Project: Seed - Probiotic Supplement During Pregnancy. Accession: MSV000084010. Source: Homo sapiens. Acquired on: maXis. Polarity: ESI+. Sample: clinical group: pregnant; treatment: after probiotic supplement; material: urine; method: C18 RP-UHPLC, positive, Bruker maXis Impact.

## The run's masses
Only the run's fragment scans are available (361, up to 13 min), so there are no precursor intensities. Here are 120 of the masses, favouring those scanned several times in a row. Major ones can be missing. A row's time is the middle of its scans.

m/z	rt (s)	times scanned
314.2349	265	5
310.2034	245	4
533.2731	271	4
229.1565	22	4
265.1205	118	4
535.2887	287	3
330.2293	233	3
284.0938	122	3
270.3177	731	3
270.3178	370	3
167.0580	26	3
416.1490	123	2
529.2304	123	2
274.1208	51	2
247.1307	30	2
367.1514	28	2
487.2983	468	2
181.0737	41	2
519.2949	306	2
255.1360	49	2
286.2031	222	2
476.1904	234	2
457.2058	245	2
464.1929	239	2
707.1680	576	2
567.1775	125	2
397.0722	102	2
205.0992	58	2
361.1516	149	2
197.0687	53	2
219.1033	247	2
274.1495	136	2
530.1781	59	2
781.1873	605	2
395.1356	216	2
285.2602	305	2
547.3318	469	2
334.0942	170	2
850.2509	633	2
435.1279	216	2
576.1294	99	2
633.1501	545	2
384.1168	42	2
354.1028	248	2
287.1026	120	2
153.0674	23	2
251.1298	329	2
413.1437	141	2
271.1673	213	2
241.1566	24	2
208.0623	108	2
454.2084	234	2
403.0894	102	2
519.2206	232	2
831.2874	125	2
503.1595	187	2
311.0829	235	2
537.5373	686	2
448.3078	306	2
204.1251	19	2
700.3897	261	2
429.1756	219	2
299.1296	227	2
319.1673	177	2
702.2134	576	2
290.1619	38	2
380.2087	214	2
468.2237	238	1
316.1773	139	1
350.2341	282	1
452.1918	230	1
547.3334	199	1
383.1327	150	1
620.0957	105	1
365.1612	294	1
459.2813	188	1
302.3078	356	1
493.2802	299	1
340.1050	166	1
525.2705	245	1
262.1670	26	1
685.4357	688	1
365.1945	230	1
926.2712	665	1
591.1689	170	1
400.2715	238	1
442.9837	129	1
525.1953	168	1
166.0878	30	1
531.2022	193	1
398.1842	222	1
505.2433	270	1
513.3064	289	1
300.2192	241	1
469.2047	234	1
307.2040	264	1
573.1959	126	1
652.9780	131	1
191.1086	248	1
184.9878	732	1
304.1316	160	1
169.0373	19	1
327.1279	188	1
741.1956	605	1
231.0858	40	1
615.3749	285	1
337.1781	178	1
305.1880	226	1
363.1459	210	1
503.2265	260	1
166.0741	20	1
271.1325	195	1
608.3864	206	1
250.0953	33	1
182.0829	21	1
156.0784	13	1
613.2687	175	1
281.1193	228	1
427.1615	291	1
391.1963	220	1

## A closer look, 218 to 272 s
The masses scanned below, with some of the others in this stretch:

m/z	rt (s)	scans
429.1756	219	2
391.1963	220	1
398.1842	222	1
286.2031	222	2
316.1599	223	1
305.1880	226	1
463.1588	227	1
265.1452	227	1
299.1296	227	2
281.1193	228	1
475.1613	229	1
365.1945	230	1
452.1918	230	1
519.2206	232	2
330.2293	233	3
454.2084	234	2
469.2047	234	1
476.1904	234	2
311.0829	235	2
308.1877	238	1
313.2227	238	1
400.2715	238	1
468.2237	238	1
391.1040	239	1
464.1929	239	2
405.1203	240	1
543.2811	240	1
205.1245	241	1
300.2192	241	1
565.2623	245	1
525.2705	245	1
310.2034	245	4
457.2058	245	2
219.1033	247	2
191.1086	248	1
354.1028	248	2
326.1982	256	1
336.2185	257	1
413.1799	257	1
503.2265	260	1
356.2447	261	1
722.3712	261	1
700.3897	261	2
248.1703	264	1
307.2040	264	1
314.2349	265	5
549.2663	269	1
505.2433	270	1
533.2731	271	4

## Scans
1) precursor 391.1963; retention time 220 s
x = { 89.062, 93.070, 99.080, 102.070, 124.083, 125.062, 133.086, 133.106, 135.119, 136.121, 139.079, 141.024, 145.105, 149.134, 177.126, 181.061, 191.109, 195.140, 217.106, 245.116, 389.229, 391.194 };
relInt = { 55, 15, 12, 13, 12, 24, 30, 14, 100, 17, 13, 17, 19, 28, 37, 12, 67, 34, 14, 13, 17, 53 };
By mass alone: 149.134 C11H17+, 135.119 C10H15+, 125.062 C7H9O2+, 89.062 C4H9O2+. Possible markers: 89.062 (polyethylene glycol unit).

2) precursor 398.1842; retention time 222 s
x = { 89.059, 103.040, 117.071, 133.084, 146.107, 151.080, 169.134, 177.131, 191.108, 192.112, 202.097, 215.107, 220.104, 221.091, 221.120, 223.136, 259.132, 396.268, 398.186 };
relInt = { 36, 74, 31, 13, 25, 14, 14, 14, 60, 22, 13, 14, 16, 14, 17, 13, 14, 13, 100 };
By mass alone: 103.040 C4H7O3+, 89.059 C4H9O2+. Possible markers: 89.059 (polyethylene glycol unit).

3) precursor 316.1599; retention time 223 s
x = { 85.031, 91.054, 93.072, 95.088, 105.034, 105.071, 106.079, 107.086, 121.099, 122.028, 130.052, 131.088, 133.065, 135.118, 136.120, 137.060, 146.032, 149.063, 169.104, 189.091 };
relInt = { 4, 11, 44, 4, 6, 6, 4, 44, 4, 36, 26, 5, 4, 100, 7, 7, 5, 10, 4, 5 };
Ion formula probably C15H26NO4S+. A better scan would help confirm this. Confidence 0.75.
Fragment ions:
  91.054 = C7H7+
  93.072 = C7H9+
  105.034 = C7H5O+
  105.071 = C8H9+
  107.086 = C8H11+
  122.028 = C3H8NO2S+
  130.052 = C5H8NO3+
  131.088 = C10H11+
  133.065 = C9H9O+
  135.118 = C10H15+
  137.060 = C8H9O2+
  149.063 = C9H9O2+
  169.104 = C13H13+

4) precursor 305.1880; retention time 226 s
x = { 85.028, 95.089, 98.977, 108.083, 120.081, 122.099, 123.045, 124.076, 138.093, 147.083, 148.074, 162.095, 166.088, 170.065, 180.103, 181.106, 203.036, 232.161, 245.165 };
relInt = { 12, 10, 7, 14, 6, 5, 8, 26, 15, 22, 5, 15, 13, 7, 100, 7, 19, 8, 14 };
The ion is C17H25N2O3+. Confidence 0.98.
Fragment ions:
  85.028 = C4H5O2+
  108.083 = C7H10N+
  120.081 = C8H10N+
  122.099 = C8H12N+
  123.045 = C7H7O2+
  124.076 = C7H10NO+
  138.093 = C8H12NO+
  147.083 = C10H11O+
  166.088 = C9H12NO2+
  180.103 = C10H14NO2+
  245.165 = C15H21N2O+ loss of C2H4O2

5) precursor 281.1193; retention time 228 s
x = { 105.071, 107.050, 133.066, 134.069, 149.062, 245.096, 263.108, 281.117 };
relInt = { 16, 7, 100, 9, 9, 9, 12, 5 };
The ion is C18H17O3+. Confidence 0.98. Class: Furanoid lignans.
Fragment ions:
  105.071 = C8H9+
  107.050 = C7H7O+
  133.066 = C9H9O+
  149.062 = C9H9O2+
  245.096 = C18H13O+ loss of 2 H2O
  263.108 = C18H15O2+ loss of H2O
  281.117 = C18H17O3+ (precursor)

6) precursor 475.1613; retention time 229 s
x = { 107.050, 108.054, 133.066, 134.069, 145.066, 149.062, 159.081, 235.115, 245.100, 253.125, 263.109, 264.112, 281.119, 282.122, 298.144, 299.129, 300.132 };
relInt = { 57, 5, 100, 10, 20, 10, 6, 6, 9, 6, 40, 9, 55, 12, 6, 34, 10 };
Likely formula C24H26O10 ([M+H]+, ion C24H27O10+). Confidence 0.98. Class: Lignan glycosides.
Fragment ions:
  107.050 = C7H7O+
  133.066 = C9H9O+
  145.066 = C10H9O+
  149.062 = C9H9O2+
  159.081 = C11H11O+
  235.115 = C17H15O+
  245.100 = C18H13O+
  253.125 = C17H17O2+
  263.109 = C18H15O2+
  281.119 = C18H17O3+
  299.129 = C18H19O4+
Chance of each structure for C24H26O10 [M+H]+:
  Enterolactone 3''-glucuronide, O=C1OCC(Cc2cccc(OC3OC(C(=O)O)C(O)C(O)C3O)c2)C1Cc1cccc(O)c1, p=0.36
  Enterolactone 3'-glucuronide, O=C1OCC(Cc2cccc(O)c2)C1Cc1cccc(OC2OC(C(=O)O)C(O)C(O)C2O)c1, p=0.32
  none of these, p=0.32

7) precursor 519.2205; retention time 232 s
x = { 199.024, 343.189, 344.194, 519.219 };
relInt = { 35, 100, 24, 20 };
Likely formula C25H36O10 ([M+Na]+, ion C25H36NaO10+). Confidence 0.93.
Fragment ions:
  199.024 = C6H8NaO6+
  343.189 = C19H28NaO4+

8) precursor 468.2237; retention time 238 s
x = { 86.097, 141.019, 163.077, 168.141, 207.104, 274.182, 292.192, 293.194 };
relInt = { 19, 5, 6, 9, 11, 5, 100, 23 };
Likely formula C23H33NO9 ([M+H]+, ion C23H34NO9+). Confidence 0.92.
Fragment ions:
  86.097 = C5H12N+
  141.019 = C6H5O4+
  163.077 = C10H11O2+
  168.141 = C10H18NO+
  207.104 = C12H15O3+
  274.182 = C17H24NO2+
  292.192 = C17H26NO3+
Chance of each structure for C23H33NO9 [M+H]+:
  COc1cc(CCCCC(=O)N2CCCCC2)ccc1OC1OC(C(=O)O)C(O)C(O)C1O (in silico), p=0.20
  none of these, p=0.80

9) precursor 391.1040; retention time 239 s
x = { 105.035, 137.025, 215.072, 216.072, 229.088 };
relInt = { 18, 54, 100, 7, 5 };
Likely formula C19H18O9 ([M+H]+, ion C19H19O9+). Confidence 0.98. Class: Organooxygen compounds.
Fragment ions:
  105.035 = C7H5O+
  137.025 = C7H5O3+
  215.072 = C13H11O3+
  229.088 = C14H13O3+

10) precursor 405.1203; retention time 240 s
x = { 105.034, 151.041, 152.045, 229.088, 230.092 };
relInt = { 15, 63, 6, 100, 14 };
Likely formula C20H20O9 ([M+H]+, ion C20H21O9+). Confidence 0.99.
Fragment ions:
  105.034 = C7H5O+
  151.041 = C8H7O3+
  229.088 = C14H13O3+
Chance of each structure for C20H20O9 [M+H]+:
  COc1ccc(C(=O)c2ccccc2)c(OC2OC(C(=O)O)C(O)C(O)C2O)c1 (in silico), p=0.20
  none of these, p=0.80

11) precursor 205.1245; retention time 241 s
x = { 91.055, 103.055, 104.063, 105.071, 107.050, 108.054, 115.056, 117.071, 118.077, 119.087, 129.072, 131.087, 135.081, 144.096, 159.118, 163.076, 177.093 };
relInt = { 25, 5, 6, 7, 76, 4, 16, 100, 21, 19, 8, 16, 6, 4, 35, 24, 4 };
2-Hydroxyibuprofen, CC(C(=O)O)c1ccc(CC(C)(C)O)cc1; C13H18O3, [M+H-H2O]+. No standard was run. Confidence 0.92. Class: Phenylpropanoic acids.
Fragment ions:
  91.055 = C7H7+ benzyl/tropylium
  103.055 = C8H7+
  105.071 = C8H9+
  107.050 = C7H7O+ loss of C6H10O
  115.056 = C9H7+ loss of C4H10O2
  117.071 = C9H9+ loss of C4H8O2
  119.087 = C9H11+ loss of C4H6O2
  129.072 = C10H9+ loss of C3H8O2
  131.087 = C10H11+ loss of C3H6O2
  135.081 = C9H11O+ loss of C4H6O
  159.118 = C12H15+ loss of CH2O2
  163.076 = C10H11O2+ loss of C3H6
  177.093 = C11H13O2+ loss of C2H4
Chance of each structure for C13H18O3 [M+H-H2O]+:
  2-Hydroxyibuprofen, CC(C(=O)O)c1ccc(CC(C)(C)O)cc1, p=0.92
  none of these, p=0.08

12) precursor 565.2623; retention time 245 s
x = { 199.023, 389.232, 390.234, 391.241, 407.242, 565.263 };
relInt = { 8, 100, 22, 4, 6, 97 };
Likely formula C27H42O11 ([M+Na]+, ion C27H42NaO11+). Confidence 0.99. Class: Steroids and steroid derivatives.
Fragment ions:
  199.023 = C6H8NaO6+
  389.232 = C21H34NaO5+
  407.242 = C21H36NaO6+
  565.263 = C27H42NaO11+ (precursor)
Chance of each structure for C27H42O11 [M+Na]+:
  Cortolone-3-glucuronide, CC12CC(OC3OC(C(=O)O)C(O)C(O)C3O)CCC1CCC1C2C(=O)CC2(C)C1CCC2(O)C(O)CO, p=0.21
  CC12CCC(O)CC1CCC1C2C(O)CC2(C)C1CCC2(O)C(=O)COC1OC(C(=O)O)C(O)C(O)C1O, p=0.11
  CC12CCC(OC3OC(C(=O)O)C(O)C(O)C3O)CC1CCC1C2C(O)CC2(C)C1CCC2(O)C(=O)CO, p=0.08
  CC12CC(=O)C(OC3OC(C(=O)O)C(O)C(O)C3O)CC1CCC1C2C(O)CC2(C)C1CCC2(O)CCO, p=0.05
  none of these, p=0.55

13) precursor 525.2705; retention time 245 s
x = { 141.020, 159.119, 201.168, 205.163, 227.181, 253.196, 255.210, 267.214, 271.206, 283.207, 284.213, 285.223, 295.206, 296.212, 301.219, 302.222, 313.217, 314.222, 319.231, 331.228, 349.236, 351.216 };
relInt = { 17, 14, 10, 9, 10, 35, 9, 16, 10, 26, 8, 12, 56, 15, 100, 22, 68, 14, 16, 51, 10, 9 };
Likely formula C27H40O10 ([M+H]+, ion C27H41O10+). Confidence 0.78. Class: Steroids and steroid derivatives.
Fragment ions:
  141.020 = C6H5O4+
  159.119 = C12H15+
  227.181 = C17H23+
  253.196 = C19H25+
  267.214 = C20H27+
  271.206 = C19H27O+
  283.207 = C20H27O+
  285.223 = C20H29O+
  295.206 = C21H27O+
  301.219 = C20H29O2+
  313.217 = C21H29O2+
  319.231 = C20H31O3+
  331.228 = C21H31O3+
Chance of each structure for C27H40O10 [M+H]+:
  CC12CC(=O)C3C(CCC4CC(O)CCC43C)C1CCC2C(=O)COC1OC(C(=O)O)C(O)C(O)C1O, p=0.08
  CC12CC(=O)C3C(CCC4CC(OC5OC(C(=O)O)C(O)C(O)C5O)CCC43C)C1CCC2C(=O)CO, p=0.07
  CC12CCC(=O)CC1CCC1C2CCC2(C)C1CCC2(O)C(=O)COC1OC(C(=O)O)C(O)C(O)C1O (in silico), p=0.03
  none of these, p=0.82

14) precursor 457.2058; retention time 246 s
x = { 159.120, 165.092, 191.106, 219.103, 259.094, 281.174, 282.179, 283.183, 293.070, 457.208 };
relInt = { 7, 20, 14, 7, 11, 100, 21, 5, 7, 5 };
Reads as metal adduct ion. Confidence 0.64.

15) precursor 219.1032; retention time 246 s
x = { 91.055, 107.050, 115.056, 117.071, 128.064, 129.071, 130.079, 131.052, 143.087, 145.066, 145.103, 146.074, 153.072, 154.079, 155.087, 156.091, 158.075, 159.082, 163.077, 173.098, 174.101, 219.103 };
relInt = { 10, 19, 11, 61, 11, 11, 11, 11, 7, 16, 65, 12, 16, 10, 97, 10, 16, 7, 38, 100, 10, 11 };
Likely formula C13H14O3 ([M+H]+, ion C13H15O3+). Confidence 0.99.
Fragment ions:
  91.055 = C7H7+
  107.050 = C7H7O+
  115.056 = C9H7+
  117.071 = C9H9+
  129.071 = C10H9+ loss of C3H6O3
  131.052 = C9H7O+ loss of C4H8O2
  143.087 = C11H11+ loss of C2H4O3
  145.066 = C10H9O+ loss of C3H6O2
  145.103 = C11H13+ loss of C2H2O3
  153.072 = C12H9+
  155.087 = C12H11+ loss of CH2O2 + H2O
  159.082 = C11H11O+ loss of C2H4O2
  163.077 = C10H11O2+ loss of C3H4O
  173.098 = C12H13O+ loss of CH2O2
  219.103 = C13H15O3+ (precursor)
Chance of each structure for C13H14O3 [M+H]+:
  2-(2-methyl-3-oxo-1,2-dihydroinden-5-yl)propanoic acid, CC1Cc2ccc(C(C)C(=O)O)cc2C1=O, p=0.13
  none of these, p=0.87

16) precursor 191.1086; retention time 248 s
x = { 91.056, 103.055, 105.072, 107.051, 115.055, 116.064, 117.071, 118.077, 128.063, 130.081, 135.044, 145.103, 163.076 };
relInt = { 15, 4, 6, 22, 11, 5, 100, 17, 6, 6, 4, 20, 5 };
The ion is C12H15O2+. Confidence 1.00.
Fragment ions:
  91.056 = C7H7+
  103.055 = C8H7+ loss of C4H8O2
  105.072 = C8H9+ loss of C4H6O2
  107.051 = C7H7O+ loss of C5H8O
  115.055 = C9H7+ loss of C3H8O2
  117.071 = C9H9+ loss of C3H6O2
  135.044 = C8H7O2+ loss of C4H8
  145.103 = C11H13+ loss of CH2O2
  163.076 = C10H11O2+ loss of C2H4

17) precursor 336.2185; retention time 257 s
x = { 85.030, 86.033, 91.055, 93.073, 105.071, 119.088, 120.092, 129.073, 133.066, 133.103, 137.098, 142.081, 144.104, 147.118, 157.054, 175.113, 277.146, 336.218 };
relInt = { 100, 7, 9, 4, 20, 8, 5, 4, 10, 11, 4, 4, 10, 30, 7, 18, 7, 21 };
Tentatively the lipid CAR 12:4 (C19H29NO4, [M+H]+). Confidence 0.63.
Fragment ions:
  85.030 = C4H5O2+
  91.055 = C7H7+
  105.071 = C8H9+
  119.088 = C9H11+
  133.066 = C9H9O+
  133.103 = C10H13+
  137.098 = C9H13O+
  144.104 = C7H14NO2+
  147.118 = C11H15+
  175.113 = C12H15O+
  277.146 = C16H21O4+ loss of C3H9N
  336.218 = C19H30NO4+ (precursor)

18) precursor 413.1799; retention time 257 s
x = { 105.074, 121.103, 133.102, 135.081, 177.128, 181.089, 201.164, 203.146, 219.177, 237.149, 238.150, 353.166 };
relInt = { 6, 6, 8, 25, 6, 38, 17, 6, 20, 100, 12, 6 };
Likely formula C18H30O9 ([M+Na]+, ion C18H30NaO9+). This ion alone may not settle the call. Confidence 0.82.
Fragment ions:
  121.103 = C9H13+
  133.102 = C10H13+
  181.089 = C10H13O3+
  203.146 = C14H19O+
  219.177 = C15H23O+
  237.149 = C12H22NaO3+
  353.166 = C18H25O7+

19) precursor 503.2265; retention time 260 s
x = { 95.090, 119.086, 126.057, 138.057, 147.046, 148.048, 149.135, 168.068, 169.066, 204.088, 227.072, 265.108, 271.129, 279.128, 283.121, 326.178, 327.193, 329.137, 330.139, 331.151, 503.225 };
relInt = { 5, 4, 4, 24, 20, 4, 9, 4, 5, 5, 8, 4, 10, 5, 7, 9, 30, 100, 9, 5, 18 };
Likely formula C25H36O9 ([M+Na]+, ion C25H36NaO9+). A better scan would help confirm this. Confidence 0.84.
Fragment ions:
  147.046 = C9H7O2+
  149.135 = C11H17+
  169.066 = C12H9O+
  279.128 = C15H19O5+
  283.121 = C14H19O6+
  327.193 = C19H28NaO3+
  329.137 = C17H22NaO5+
  503.225 = C25H36NaO9+ (precursor)
Chance of each structure for C25H36O9 [M+Na]+:
  11-Oxo-androsterone glucuronide, CC12CC(=O)C3C(CCC4CC(OC5OC(C(=O)O)C(O)C(O)C5O)CCC43C)C1CCC2=O, p=0.18
  none of these, p=0.82

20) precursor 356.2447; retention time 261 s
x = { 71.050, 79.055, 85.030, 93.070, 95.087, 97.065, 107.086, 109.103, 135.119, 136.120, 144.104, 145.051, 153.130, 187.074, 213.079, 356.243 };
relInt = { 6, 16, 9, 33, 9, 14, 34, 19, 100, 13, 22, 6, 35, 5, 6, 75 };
Likely formula C19H33NO5 ([M+H]+, ion C19H34NO5+). Confidence 0.71.
Fragment ions:
  71.050 = C4H7O+
  79.055 = C6H7+
  85.030 = C4H5O2+
  93.070 = C7H9+
  95.087 = C7H11+
  97.065 = C6H9O+
  107.086 = C8H11+
  109.103 = C8H13+
  135.119 = C10H15+
  144.104 = C7H14NO2+
  145.051 = C6H9O4+
  153.130 = C10H17O+
  213.079 = C10H13O5+
  356.243 = C19H34NO5+ (precursor)

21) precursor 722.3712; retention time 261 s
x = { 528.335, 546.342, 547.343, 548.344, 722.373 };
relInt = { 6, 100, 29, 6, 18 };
Likely formula C35H57NO13 ([M+Na]+, ion C35H57NNaO13+). This ion alone may not settle the call. Confidence 0.83.
Fragment ions:
  546.342 = C29H49NNaO7+
  722.373 = C35H57NNaO13+ (precursor)

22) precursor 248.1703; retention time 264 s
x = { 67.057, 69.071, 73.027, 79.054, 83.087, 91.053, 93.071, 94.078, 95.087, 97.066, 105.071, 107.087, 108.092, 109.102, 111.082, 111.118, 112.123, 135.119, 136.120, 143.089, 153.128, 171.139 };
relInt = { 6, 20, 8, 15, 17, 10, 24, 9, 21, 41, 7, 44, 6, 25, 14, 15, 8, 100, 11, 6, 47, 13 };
Ion formula probably C12H26NO2S+. This ion alone may not settle the call. Confidence 0.85.
Fragment ions:
  69.071 = C5H9+
  79.054 = C6H7+
  83.087 = C6H11+
  93.071 = C7H9+
  95.087 = C7H11+
  97.066 = C6H9O+
  105.071 = C8H9+
  107.087 = C8H11+
  109.102 = C8H13+
  111.082 = C7H11O+
  111.118 = C8H15+
  135.119 = C10H15+
  143.089 = C8H15S+
  153.128 = C10H17O+
  171.139 = C10H19O2+ loss of C2H7NS

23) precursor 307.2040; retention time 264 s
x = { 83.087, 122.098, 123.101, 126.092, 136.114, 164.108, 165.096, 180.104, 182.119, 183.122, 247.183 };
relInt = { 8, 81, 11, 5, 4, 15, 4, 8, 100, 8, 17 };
Ion formula probably C17H27N2O3+. Confidence 0.51.
Fragment ions:
  83.087 = C6H11+
  122.098 = C8H12N+
  126.092 = C7H12NO+
  136.114 = C9H14N+
  164.108 = C10H14NO+
  180.104 = C10H14NO2+
  182.119 = C10H16NO2+
  247.183 = C15H23N2O+ loss of C2H4O2

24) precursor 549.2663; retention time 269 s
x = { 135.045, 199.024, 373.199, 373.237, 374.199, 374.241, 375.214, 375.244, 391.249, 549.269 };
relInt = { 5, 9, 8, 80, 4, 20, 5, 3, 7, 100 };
Likely formula C27H42O10 ([M+Na]+, ion C27H42NaO10+). Confidence 0.98. Class: Steroids and steroid derivatives.
Fragment ions:
  135.045 = C8H7O2+
  199.024 = C6H8NaO6+
  373.199 = C20H30NaO5+
  373.237 = C21H34NaO4+
  375.214 = C20H32NaO5+
  549.269 = C27H42NaO10+ (precursor)

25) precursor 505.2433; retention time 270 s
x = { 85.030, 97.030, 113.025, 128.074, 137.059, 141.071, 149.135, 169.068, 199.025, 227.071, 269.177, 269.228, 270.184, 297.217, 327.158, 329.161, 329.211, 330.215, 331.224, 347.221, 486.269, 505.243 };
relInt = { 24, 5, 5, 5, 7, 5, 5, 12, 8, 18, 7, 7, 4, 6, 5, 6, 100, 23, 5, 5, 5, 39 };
Likely formula C25H38O9 ([M+Na]+, ion C25H38NaO9+). Confidence 0.83.
Fragment ions:
  85.030 = C4H5O2+
  97.030 = C5H5O2+
  113.025 = C5H5O3+
  137.059 = C6H10NaO2+
  141.071 = C11H9+
  149.135 = C11H17+
  199.025 = C8H7O6+
  327.158 = C18H24NaO4+
  329.211 = C19H30NaO3+
  331.224 = C19H32NaO3+
  347.221 = C19H32NaO4+
  505.243 = C25H38NaO9+ (precursor)
Chance of each structure for C25H38O9 [M+Na]+:
  11-beta-hydroxyandrosterone-3-glucuronide, CC12CC(O)C3C(CCC4CC(OC5OC(C(=O)O)C(O)C(O)C5O)CCC43C)C1CCC2=O, p=0.46
  CC12CCC3C(CCC4CC(OC5OC(C(=O)O)C(O)C(O)C5O)CC(O)C43C)C1CCC2=O, p=0.09
  none of these, p=0.45

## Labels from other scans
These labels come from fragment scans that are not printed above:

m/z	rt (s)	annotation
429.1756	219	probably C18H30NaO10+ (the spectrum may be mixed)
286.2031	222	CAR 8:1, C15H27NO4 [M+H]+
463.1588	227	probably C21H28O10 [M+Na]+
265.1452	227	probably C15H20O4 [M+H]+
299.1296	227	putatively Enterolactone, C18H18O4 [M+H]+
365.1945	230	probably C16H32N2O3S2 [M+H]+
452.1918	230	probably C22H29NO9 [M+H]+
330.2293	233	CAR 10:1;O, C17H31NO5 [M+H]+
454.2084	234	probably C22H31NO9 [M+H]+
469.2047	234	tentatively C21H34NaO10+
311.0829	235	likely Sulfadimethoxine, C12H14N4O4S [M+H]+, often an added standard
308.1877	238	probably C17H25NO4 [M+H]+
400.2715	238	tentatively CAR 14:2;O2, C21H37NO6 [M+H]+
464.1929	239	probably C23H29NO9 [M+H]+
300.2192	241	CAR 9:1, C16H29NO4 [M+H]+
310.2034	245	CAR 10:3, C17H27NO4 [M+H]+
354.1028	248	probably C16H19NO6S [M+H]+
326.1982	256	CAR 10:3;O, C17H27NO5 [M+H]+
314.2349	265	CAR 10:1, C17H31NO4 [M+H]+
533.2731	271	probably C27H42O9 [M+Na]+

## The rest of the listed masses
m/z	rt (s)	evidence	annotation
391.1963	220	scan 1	unknown
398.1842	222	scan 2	unknown
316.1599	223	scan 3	tentatively C15H26NO4S+
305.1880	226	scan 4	C17H25N2O3+
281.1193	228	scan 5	C18H17O3+
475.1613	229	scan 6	probably C24H26O10 [M+H]+
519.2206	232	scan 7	probably C25H36O10 [M+Na]+
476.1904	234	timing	probably [M+Na]+ of the molecule that gives 454.2084 (C22H31NO9)
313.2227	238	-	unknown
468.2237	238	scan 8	probably C23H33NO9 [M+H]+
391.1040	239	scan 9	probably C19H18O9 [M+H]+
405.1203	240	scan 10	probably C20H20O9 [M+H]+
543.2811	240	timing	probably [M+H]+ of the molecule that gives 565.2623 (C27H42O11)
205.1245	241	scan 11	2-Hydroxyibuprofen, C13H18O3 [M+H-H2O]+
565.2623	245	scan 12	probably C27H42O11 [M+Na]+
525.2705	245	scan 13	probably C27H40O10 [M+H]+
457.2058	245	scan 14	probably a metal adduct ion
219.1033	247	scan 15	probably C13H14O3 [M+H]+
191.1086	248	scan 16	C12H15O2+
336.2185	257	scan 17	tentatively CAR 12:4, C19H29NO4 [M+H]+
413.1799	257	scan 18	probably C18H30O9 [M+Na]+
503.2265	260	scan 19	probably C25H36O9 [M+Na]+
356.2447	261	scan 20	probably C19H33NO5 [M+H]+
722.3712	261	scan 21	probably C35H57NO13 [M+Na]+
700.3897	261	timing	probably [M+H]+ of the molecule that gives 722.3712 (C35H57NO13)
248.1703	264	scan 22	tentatively C12H26NO2S+
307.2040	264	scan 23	tentatively C17H27N2O3+
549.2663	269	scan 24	probably C27H42O10 [M+Na]+
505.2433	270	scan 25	probably C25H38O9 [M+Na]+

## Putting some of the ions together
- At 234 s, 2 masses probably come from one molecule, C22H31NO9: 454.2084 [M+H]+ and 476.1904 [M+Na]+.
- At 245 s, 2 masses probably come from one molecule, C27H42O11: 565.2623 [M+Na]+ and 543.2811 [M+H]+.
- At 261 s, 2 masses probably come from one molecule, C35H57NO13: 722.3712 [M+Na]+ and 700.3897 [M+H]+.